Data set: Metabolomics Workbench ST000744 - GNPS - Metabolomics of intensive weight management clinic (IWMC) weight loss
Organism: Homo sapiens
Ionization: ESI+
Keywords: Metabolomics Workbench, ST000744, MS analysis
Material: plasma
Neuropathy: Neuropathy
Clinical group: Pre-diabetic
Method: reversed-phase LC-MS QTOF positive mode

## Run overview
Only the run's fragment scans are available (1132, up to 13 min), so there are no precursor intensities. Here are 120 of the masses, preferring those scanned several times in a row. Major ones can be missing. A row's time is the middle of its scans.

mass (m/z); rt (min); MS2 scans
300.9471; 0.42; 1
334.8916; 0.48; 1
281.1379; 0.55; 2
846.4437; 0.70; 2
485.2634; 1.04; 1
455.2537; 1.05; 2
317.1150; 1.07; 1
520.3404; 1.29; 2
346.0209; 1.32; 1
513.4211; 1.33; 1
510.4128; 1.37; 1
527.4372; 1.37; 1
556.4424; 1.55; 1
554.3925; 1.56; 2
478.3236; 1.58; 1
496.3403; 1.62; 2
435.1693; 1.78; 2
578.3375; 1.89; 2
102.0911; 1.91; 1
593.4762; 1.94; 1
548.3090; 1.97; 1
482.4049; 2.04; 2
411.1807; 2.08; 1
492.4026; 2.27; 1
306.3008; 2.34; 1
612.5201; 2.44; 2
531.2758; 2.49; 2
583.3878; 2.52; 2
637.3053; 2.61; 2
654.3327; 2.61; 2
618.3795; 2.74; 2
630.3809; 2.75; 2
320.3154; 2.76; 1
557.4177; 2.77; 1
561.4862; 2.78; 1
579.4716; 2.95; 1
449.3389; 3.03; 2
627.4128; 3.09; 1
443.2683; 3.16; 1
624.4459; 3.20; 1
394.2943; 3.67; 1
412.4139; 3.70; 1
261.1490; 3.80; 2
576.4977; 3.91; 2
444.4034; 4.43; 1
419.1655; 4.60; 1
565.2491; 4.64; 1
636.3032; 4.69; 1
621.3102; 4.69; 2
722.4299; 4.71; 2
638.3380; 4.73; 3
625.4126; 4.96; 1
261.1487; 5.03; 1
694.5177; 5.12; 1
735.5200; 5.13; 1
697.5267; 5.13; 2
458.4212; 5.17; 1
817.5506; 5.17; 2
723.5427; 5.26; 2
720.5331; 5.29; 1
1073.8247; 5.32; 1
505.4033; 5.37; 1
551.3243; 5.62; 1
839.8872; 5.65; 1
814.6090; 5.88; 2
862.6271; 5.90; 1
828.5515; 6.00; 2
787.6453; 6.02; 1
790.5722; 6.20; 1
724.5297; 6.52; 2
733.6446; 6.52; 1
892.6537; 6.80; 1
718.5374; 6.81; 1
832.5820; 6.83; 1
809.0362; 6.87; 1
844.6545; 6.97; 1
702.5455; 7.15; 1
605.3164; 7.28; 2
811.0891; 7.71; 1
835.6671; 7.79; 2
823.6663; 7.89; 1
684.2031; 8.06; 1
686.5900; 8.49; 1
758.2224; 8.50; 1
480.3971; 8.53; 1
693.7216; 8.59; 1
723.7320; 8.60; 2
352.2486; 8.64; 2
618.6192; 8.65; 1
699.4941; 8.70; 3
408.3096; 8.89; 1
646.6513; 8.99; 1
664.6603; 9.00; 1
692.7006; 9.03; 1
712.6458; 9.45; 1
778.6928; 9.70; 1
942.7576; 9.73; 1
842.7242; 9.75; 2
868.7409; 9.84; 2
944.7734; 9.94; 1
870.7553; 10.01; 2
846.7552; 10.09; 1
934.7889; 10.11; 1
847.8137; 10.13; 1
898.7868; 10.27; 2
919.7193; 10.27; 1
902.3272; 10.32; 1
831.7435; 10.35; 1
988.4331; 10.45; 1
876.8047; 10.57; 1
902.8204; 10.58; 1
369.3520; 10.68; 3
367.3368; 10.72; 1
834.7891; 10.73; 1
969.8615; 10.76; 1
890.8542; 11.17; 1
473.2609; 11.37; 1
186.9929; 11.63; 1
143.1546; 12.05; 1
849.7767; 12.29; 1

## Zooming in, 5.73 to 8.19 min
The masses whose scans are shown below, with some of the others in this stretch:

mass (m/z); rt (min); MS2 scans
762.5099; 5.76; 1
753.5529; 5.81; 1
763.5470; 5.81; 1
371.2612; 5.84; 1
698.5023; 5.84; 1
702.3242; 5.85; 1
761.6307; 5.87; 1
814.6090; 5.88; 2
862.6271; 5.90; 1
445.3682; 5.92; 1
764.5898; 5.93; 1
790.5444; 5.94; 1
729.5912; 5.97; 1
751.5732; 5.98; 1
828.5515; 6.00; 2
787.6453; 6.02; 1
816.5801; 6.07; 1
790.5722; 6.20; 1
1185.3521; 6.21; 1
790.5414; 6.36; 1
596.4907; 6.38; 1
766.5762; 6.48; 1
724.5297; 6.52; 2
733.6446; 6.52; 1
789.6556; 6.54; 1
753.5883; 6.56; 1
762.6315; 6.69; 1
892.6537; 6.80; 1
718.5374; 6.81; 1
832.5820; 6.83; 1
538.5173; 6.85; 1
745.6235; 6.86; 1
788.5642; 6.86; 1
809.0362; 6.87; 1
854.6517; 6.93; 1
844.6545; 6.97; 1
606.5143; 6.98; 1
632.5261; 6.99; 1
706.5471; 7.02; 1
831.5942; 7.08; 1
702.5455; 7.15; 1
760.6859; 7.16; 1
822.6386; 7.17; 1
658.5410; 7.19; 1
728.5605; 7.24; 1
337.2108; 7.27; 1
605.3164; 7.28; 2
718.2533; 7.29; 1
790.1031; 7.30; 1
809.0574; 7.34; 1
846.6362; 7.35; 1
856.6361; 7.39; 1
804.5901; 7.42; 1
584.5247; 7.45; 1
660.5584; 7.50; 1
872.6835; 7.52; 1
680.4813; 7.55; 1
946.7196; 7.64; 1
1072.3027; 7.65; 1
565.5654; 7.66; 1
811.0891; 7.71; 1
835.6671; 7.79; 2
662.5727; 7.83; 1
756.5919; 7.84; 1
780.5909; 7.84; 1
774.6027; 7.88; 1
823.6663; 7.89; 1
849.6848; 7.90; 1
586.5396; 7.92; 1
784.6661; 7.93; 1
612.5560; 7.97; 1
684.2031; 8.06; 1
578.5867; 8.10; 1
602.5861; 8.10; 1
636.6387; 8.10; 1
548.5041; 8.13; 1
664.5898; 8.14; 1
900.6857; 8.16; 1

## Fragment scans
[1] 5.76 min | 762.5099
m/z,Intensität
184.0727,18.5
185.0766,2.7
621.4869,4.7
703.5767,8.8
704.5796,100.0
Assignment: Ion formula probably C43H73NO8P+. Some main peaks are unassigned, so the spectrum may be mixed.

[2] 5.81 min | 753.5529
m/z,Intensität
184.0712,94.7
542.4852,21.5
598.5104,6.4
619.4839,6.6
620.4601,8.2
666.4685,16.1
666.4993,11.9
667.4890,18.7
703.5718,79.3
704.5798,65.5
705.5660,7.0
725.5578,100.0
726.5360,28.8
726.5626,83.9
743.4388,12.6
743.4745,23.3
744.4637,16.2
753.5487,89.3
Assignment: Precursor loses HCN to 726.5360, CO to 725.5578.

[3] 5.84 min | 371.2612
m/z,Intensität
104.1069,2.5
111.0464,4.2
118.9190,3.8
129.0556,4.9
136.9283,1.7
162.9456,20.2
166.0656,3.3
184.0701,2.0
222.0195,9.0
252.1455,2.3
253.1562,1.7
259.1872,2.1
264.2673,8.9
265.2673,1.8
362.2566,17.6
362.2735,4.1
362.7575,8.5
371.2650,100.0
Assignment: Small ions: 104.1069 C5H14NO+.

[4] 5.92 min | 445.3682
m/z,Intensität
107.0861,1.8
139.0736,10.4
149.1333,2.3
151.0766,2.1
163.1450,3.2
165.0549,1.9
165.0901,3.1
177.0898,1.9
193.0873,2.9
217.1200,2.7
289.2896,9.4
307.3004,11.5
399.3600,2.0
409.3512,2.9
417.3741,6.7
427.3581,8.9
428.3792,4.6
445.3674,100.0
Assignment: The ion is C29H49O3+. (p = 0.98).
Peak assignments: m/z 107.0861 C8H11+ | m/z 149.1333 C11H17+ | m/z 165.0549 C9H9O3+ | m/z 165.0901 C10H13O2+ | m/z 177.0898 C11H13O2+ | m/z 289.2896 C21H37+ (C8H12O3 lost) | m/z 307.3004 C21H39O+ (C8H10O2 lost) | m/z 399.3600 C28H47O+ (CH2O2 lost) | m/z 417.3741 C28H49O2+ (CO lost) | m/z 427.3581 C29H47O2+ (H2O lost) | m/z 445.3674 precursor

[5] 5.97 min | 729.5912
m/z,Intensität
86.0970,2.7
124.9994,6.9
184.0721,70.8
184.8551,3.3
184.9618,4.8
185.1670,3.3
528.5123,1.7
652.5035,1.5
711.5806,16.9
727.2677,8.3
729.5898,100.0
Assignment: Level 3: SM 36:2;O2 | C41H81N2O6P | [M+H]+.
Peak assignments: m/z 124.9994 C2H6O4P+ | m/z 184.0721 C5H15NO4P+ | m/z 711.5806 C41H80N2O5P+ (H2O lost) | m/z 729.5898 precursor

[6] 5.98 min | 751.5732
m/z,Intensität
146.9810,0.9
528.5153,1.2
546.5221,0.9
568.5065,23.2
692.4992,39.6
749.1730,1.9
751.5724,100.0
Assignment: Elutes with scan 5, and the two masses fit one molecule, C41H81N2O6P, as [M+H]+ there and [M+Na]+ here. The ion is then C41H81N2NaO6P+.
Peak assignments: m/z 692.4992 C38H72NNaO6P+ (C3H9N lost) | m/z 751.5724 precursor

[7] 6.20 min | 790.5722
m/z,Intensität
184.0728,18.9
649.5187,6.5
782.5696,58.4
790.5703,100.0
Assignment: Ion formula probably C46H81NO7P+.

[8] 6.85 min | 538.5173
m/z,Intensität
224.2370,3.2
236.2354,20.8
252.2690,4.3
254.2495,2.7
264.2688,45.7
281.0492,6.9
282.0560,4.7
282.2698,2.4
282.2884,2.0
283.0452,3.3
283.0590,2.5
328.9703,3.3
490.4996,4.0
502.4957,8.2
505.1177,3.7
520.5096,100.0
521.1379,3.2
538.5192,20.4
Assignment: Level 3: C34H67NO3 | [M+H]+ | Cer 34:1;O2 or isomer.
Peak assignments: m/z 252.2690 C17H34N+ | m/z 264.2688 C18H34N+ | m/z 490.4996 C33H64NO+ (CH4O2 lost) | m/z 502.4957 C34H64NO+ (2 H2O lost) | m/z 520.5096 C34H66NO2+ (H2O lost) | m/z 538.5192 precursor

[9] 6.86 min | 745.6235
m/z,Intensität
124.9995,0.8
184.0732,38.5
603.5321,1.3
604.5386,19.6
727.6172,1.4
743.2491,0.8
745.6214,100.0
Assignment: [M+H]+ of SM 37:1;O2, C42H85N2O6P (rule-based lipid annotation).
Peak assignments: m/z 184.0732 C5H15NO4P+ | m/z 604.5386 C35H75NO4P+ (C7H11NO2 lost) | m/z 745.6214 precursor

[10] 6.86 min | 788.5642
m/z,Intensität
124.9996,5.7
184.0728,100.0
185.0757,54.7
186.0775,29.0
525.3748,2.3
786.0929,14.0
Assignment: ether phosphatidylcholine; PC O-38:8; C46H78NO7P; [M+H]+.
Peak assignments: m/z 124.9996 C2H6O4P+ | m/z 184.0728 C5H15NO4P+

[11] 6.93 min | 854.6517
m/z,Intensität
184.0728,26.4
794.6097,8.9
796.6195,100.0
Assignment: [2M+NH4]+ of C26H42O4; a weak lead is Diisononyl phthalate, CC(C)CCCCCCOC(=O)c1ccccc1C(=O)OCCCCCCC(C)C or something close to it. Another ion of the same compound would help confirm this. (p = 0.52).
Peak assignments: m/z 796.6195 C50H84O7+•

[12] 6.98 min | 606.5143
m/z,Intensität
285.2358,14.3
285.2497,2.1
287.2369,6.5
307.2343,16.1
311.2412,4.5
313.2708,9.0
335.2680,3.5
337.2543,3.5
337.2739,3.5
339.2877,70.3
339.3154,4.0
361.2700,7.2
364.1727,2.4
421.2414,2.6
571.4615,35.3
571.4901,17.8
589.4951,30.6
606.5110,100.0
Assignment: Ion formula probably C37H68NO5+. A better scan would help confirm this.

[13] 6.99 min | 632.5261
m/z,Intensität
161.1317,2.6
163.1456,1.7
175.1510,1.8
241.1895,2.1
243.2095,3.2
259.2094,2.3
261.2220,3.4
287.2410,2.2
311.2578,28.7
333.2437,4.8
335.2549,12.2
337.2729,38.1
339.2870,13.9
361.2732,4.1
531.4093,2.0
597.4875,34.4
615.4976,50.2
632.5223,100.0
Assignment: Lipid: DG 36:5 (C39H66O5, [M+NH4]+).
Peak assignments: m/z 161.1317 C12H17+ | m/z 243.2095 C18H27+ | m/z 261.2220 C18H29O+ | m/z 311.2578 C19H35O3+ | m/z 335.2549 C21H35O3+ | m/z 337.2729 C21H37O3+ | m/z 339.2870 C21H39O3+ | m/z 361.2732 C23H37O3+ | m/z 597.4875 C39H65O4+ (H2O + NH3 lost) | m/z 615.4976 C39H67O5+ (NH3 lost) | m/z 632.5223 precursor

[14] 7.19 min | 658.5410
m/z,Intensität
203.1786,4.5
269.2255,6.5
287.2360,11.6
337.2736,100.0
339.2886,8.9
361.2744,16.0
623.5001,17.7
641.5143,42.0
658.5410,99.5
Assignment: Fragments are those of a diacylglycerol. Mass fits DG 18:2_20:4, C41H68O5, as [M+NH4]+.
Peak assignments: m/z 203.1786 C15H23+ | m/z 269.2255 C20H29+ | m/z 287.2360 C20H31O+ | m/z 337.2736 C21H37O3+ | m/z 339.2886 C21H39O3+ | m/z 361.2744 C23H37O3+ | m/z 623.5001 C41H67O4+ (H2O + NH3 lost) | m/z 641.5143 C41H69O5+ (NH3 lost) | m/z 658.5410 precursor

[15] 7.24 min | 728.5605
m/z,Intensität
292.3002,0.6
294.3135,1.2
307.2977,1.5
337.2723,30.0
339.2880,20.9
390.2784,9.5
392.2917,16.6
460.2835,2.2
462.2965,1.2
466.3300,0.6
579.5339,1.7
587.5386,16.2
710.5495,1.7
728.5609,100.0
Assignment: Ion C41H79NO7P+, likely [M+H]+ of C41H78NO7P; structure open. (p = 0.99). Class: Glycerophospholipids.
Peak assignments: m/z 307.2977 C21H39O+ | m/z 337.2723 C21H37O3+ | m/z 339.2880 C21H39O3+ | m/z 460.2835 C23H43NO6P+ | m/z 579.5339 C37H71O4+ (C4H8NO3P lost) | m/z 587.5386 C39H71O3+ (C2H8NO4P lost) | m/z 710.5495 C41H77NO6P+ (H2O lost) | m/z 728.5609 precursor

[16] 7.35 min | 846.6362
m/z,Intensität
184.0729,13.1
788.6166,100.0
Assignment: Ion formula probably C50H89NO7P+. A better scan would help confirm this. Some main peaks are unassigned, so the spectrum may be mixed.

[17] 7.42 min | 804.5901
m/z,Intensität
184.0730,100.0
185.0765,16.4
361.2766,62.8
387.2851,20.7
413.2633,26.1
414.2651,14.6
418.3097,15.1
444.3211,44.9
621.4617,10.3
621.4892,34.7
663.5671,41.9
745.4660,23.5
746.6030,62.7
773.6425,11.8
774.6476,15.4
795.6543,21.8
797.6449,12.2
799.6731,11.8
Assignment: Ion formula probably C47H83NO7P+. (p = 0.80). Class: Glycerophospholipids. A better scan would help confirm this.
Peak assignments: m/z 184.0730 C5H15NO4P+ | m/z 361.2766 C26H35N+• | m/z 413.2633 C19H42O7P+ | m/z 414.2651 C25H36NO4+ | m/z 444.3211 C24H47NO4P+ | m/z 621.4617 C37H66O5P+ (C10H17NO2 lost)

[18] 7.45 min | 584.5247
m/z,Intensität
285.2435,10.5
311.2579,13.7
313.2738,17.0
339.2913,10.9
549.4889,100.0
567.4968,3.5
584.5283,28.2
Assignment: Ion C35H70NO5+, likely [M+NH4]+ of C35H66O5; structure open. (p = 1.00). Class: Glycerolipids.
Peak assignments: m/z 285.2435 C17H33O3+ | m/z 311.2579 C19H35O3+ | m/z 313.2738 C19H37O3+ | m/z 339.2913 C21H39O3+ | m/z 549.4889 C35H65O4+ (H2O + NH3 lost) | m/z 584.5283 precursor

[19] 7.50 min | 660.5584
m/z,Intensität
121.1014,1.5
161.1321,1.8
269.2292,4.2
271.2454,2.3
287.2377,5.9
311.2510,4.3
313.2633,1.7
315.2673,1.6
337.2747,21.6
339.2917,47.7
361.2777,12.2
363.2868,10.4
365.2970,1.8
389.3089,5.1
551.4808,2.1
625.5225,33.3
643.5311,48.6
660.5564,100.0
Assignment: The ion is C41H74NO5+. (p = 1.00). Class: Glycerolipids.
Peak assignments: m/z 287.2377 C20H31O+ | m/z 337.2747 C21H37O3+ | m/z 339.2917 C24H37N+• | m/z 361.2777 C26H35N+• | m/z 363.2868 C23H39O3+ | m/z 551.4808 C38H63O2+ | m/z 625.5225 C41H69O4+ (H2O + NH3 lost) | m/z 643.5311 C41H71O5+ (NH3 lost) | m/z 660.5564 precursor

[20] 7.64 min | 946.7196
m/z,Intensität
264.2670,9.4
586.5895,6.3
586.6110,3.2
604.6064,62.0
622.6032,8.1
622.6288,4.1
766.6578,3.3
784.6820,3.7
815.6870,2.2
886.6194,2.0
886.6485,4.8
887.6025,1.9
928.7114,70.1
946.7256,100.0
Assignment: C52H100NO13+ fits the precursor's mass; [M+H]+ of C52H99NO13. Structure not assigned.
Peak assignments: m/z 264.2670 C18H34N+ | m/z 586.5895 C40H76NO+ | m/z 766.6578 C46H88NO7+ (C6H12O6 lost) | m/z 784.6820 C50H90NO5+ | m/z 928.7114 C52H98NO12+ (H2O lost) | m/z 946.7256 precursor

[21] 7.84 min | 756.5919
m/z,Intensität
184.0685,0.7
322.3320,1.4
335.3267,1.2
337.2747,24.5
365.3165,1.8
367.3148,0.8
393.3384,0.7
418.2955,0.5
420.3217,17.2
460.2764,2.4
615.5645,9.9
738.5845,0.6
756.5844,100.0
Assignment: The ion is C43H83NO7P+. (p = 1.00). Class: Glycerophospholipids.
Peak assignments: m/z 337.2747 C21H37O3+ | m/z 365.3165 C20H46O3P+ | m/z 420.3217 C22H47NO4P+ | m/z 756.5844 precursor

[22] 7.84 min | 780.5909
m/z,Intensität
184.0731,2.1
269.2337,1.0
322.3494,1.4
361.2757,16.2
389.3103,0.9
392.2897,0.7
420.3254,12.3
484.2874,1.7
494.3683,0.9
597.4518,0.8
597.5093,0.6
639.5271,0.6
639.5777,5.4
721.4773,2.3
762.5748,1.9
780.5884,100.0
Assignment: The ion is C45H83NO7P+. (p = 1.00). Class: Glycerophospholipids.
Peak assignments: m/z 184.0731 C5H15NO4P+ | m/z 392.2897 C20H43NO4P+ | m/z 762.5748 C45H81NO6P+ (H2O lost) | m/z 780.5884 precursor

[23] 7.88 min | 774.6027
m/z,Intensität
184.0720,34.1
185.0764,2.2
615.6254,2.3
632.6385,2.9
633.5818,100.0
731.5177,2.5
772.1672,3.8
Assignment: The ion is C43H85NO8P+. (p = 0.99).
Peak assignments: m/z 184.0720 C5H15NO4P+ | m/z 633.5818 C41H77O4+ (C2H8NO4P lost)

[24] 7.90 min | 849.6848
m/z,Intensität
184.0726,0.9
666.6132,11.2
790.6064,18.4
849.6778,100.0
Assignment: [M+Na]+ of SM 43:2;O2, C48H95N2O6P. (p = 0.99).
Peak assignments: m/z 790.6064 C45H86NNaO6P+ (C3H9N lost) | m/z 849.6778 precursor

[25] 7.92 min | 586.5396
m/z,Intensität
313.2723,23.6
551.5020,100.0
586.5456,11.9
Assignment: Ion C35H72NO5+, likely [M+NH4]+ of C35H68O5; structure open. (p = 0.99).
Peak assignments: m/z 313.2723 C19H37O3+ | m/z 551.5020 C35H67O4+ (H2O + NH3 lost) | m/z 586.5456 precursor

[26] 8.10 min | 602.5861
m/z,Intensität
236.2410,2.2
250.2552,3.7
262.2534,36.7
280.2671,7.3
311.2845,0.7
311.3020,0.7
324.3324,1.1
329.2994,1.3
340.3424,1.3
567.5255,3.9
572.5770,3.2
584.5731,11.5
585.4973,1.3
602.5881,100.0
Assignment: Tentatively the lipid Cer 40:2;O2 (C40H77NO3, [M+H-H2O]+). (p = 0.68).
Peak assignments: m/z 262.2534 C18H32N+ | m/z 572.5770 C39H74NO+ (CH2O lost) | m/z 584.5731 C40H74NO+ (H2O lost) | m/z 602.5881 precursor

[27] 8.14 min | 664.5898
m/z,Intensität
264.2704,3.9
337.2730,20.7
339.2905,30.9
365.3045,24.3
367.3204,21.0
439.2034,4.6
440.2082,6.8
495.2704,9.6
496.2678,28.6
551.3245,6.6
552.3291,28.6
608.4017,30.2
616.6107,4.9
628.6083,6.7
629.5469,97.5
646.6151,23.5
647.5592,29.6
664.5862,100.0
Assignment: diacylglycerol; DG 38:3; C41H74O5; [M+NH4]+.
Peak assignments: m/z 337.2730 C21H37O3+ | m/z 339.2905 C21H39O3+ | m/z 365.3045 C23H41O3+ | m/z 367.3204 C23H43O3+ | m/z 629.5469 C41H73O4+ (H2O + NH3 lost) | m/z 647.5592 C41H75O5+ (NH3 lost) | m/z 664.5862 precursor

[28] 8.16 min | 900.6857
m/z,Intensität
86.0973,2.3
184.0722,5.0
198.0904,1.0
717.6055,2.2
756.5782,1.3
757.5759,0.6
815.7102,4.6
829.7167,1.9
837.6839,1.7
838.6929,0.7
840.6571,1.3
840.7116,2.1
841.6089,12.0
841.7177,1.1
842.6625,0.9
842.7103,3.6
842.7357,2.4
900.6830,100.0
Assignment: Ion C52H96NNaO7P+, likely [M+Na]+ of C52H96NO7P; structure open. (p = 0.91).
Peak assignments: m/z 86.0973 C5H12N+ | m/z 198.0904 C13H12NO+ | m/z 840.6571 C50H92NNaO5P+ (C2H4O2 lost) | m/z 841.6089 C49H87NaO7P+ (C3H9N lost) | m/z 900.6830 precursor

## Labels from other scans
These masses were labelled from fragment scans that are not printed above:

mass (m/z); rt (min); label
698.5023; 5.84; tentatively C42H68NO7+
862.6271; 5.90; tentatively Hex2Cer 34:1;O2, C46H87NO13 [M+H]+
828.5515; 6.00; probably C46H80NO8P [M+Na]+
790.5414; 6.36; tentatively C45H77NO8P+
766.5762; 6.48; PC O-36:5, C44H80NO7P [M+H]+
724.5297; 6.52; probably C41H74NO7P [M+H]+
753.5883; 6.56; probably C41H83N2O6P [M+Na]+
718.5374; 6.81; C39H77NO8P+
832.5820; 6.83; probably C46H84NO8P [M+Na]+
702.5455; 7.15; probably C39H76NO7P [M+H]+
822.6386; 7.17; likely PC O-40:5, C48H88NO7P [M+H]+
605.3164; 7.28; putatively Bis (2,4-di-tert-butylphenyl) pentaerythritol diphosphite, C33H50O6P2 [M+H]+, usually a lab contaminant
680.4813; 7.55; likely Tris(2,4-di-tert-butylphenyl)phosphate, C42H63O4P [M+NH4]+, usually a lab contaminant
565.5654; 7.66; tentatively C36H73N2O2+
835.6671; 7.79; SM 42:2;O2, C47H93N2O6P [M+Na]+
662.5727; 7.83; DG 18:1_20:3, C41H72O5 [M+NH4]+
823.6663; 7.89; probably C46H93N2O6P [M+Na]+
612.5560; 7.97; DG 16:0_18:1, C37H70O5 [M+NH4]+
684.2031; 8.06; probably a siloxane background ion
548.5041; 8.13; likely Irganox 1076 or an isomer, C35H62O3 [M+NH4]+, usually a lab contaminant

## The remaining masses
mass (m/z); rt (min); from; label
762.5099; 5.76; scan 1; tentatively C43H73NO8P+ (the spectrum may be mixed)
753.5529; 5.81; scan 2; not assigned
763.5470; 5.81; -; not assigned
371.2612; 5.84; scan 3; not assigned
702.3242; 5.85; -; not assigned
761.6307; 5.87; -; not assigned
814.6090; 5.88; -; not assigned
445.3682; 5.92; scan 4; C29H49O3+
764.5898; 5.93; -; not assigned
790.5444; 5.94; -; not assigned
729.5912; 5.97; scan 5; SM 36:2;O2, C41H81N2O6P [M+H]+
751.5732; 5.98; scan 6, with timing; probably [M+Na]+ of the molecule that gives 729.5912 (SM 36:2;O2)
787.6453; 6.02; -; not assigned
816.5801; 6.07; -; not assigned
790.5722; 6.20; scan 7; tentatively C46H81NO7P+
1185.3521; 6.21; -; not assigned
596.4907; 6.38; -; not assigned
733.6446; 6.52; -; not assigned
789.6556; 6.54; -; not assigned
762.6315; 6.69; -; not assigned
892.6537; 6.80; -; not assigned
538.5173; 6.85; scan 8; tentatively Cer 34:1;O2 or an isomer, C34H67NO3 [M+H]+
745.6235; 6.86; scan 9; SM 37:1;O2, C42H85N2O6P [M+H]+
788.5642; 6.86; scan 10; PC O-38:8, C46H78NO7P [M+H]+
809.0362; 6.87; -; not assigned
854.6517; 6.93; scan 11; tentatively Diisononyl phthalate or an isomer, C26H42O4 [2M+NH4]+, usually a lab contaminant
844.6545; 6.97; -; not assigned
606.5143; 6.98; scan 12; tentatively C37H68NO5+
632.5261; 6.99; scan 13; DG 36:5, C39H66O5 [M+NH4]+
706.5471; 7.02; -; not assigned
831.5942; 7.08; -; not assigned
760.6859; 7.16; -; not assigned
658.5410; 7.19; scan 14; DG 18:2_20:4, C41H68O5 [M+NH4]+
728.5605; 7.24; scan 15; probably C41H78NO7P [M+H]+
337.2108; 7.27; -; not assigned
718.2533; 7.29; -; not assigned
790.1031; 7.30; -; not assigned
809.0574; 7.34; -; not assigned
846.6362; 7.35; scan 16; tentatively C50H89NO7P+ (the spectrum may be mixed)
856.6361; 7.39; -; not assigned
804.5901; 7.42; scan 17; tentatively C47H83NO7P+
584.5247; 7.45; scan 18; probably C35H66O5 [M+NH4]+
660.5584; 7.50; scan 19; C41H74NO5+
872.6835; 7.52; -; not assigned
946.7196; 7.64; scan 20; probably C52H99NO13 [M+H]+
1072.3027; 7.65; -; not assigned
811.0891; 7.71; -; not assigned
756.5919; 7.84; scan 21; C43H83NO7P+
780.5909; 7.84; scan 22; C45H83NO7P+
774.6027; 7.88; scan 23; C43H85NO8P+
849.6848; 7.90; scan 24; SM 43:2;O2, C48H95N2O6P [M+Na]+
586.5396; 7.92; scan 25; probably C35H68O5 [M+NH4]+
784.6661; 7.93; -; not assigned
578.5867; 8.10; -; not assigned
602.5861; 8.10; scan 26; tentatively Cer 40:2;O2, C40H77NO3 [M+H-H2O]+
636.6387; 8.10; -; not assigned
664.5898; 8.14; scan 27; DG 38:3, C41H74O5 [M+NH4]+
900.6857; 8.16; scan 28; probably C52H96NO7P [M+Na]+

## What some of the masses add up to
- At 5.97 min, 2 masses probably come from one molecule, SM 36:2;O2 (C41H81N2O6P): 729.5912 [M+H]+ and 751.5732 [M+Na]+.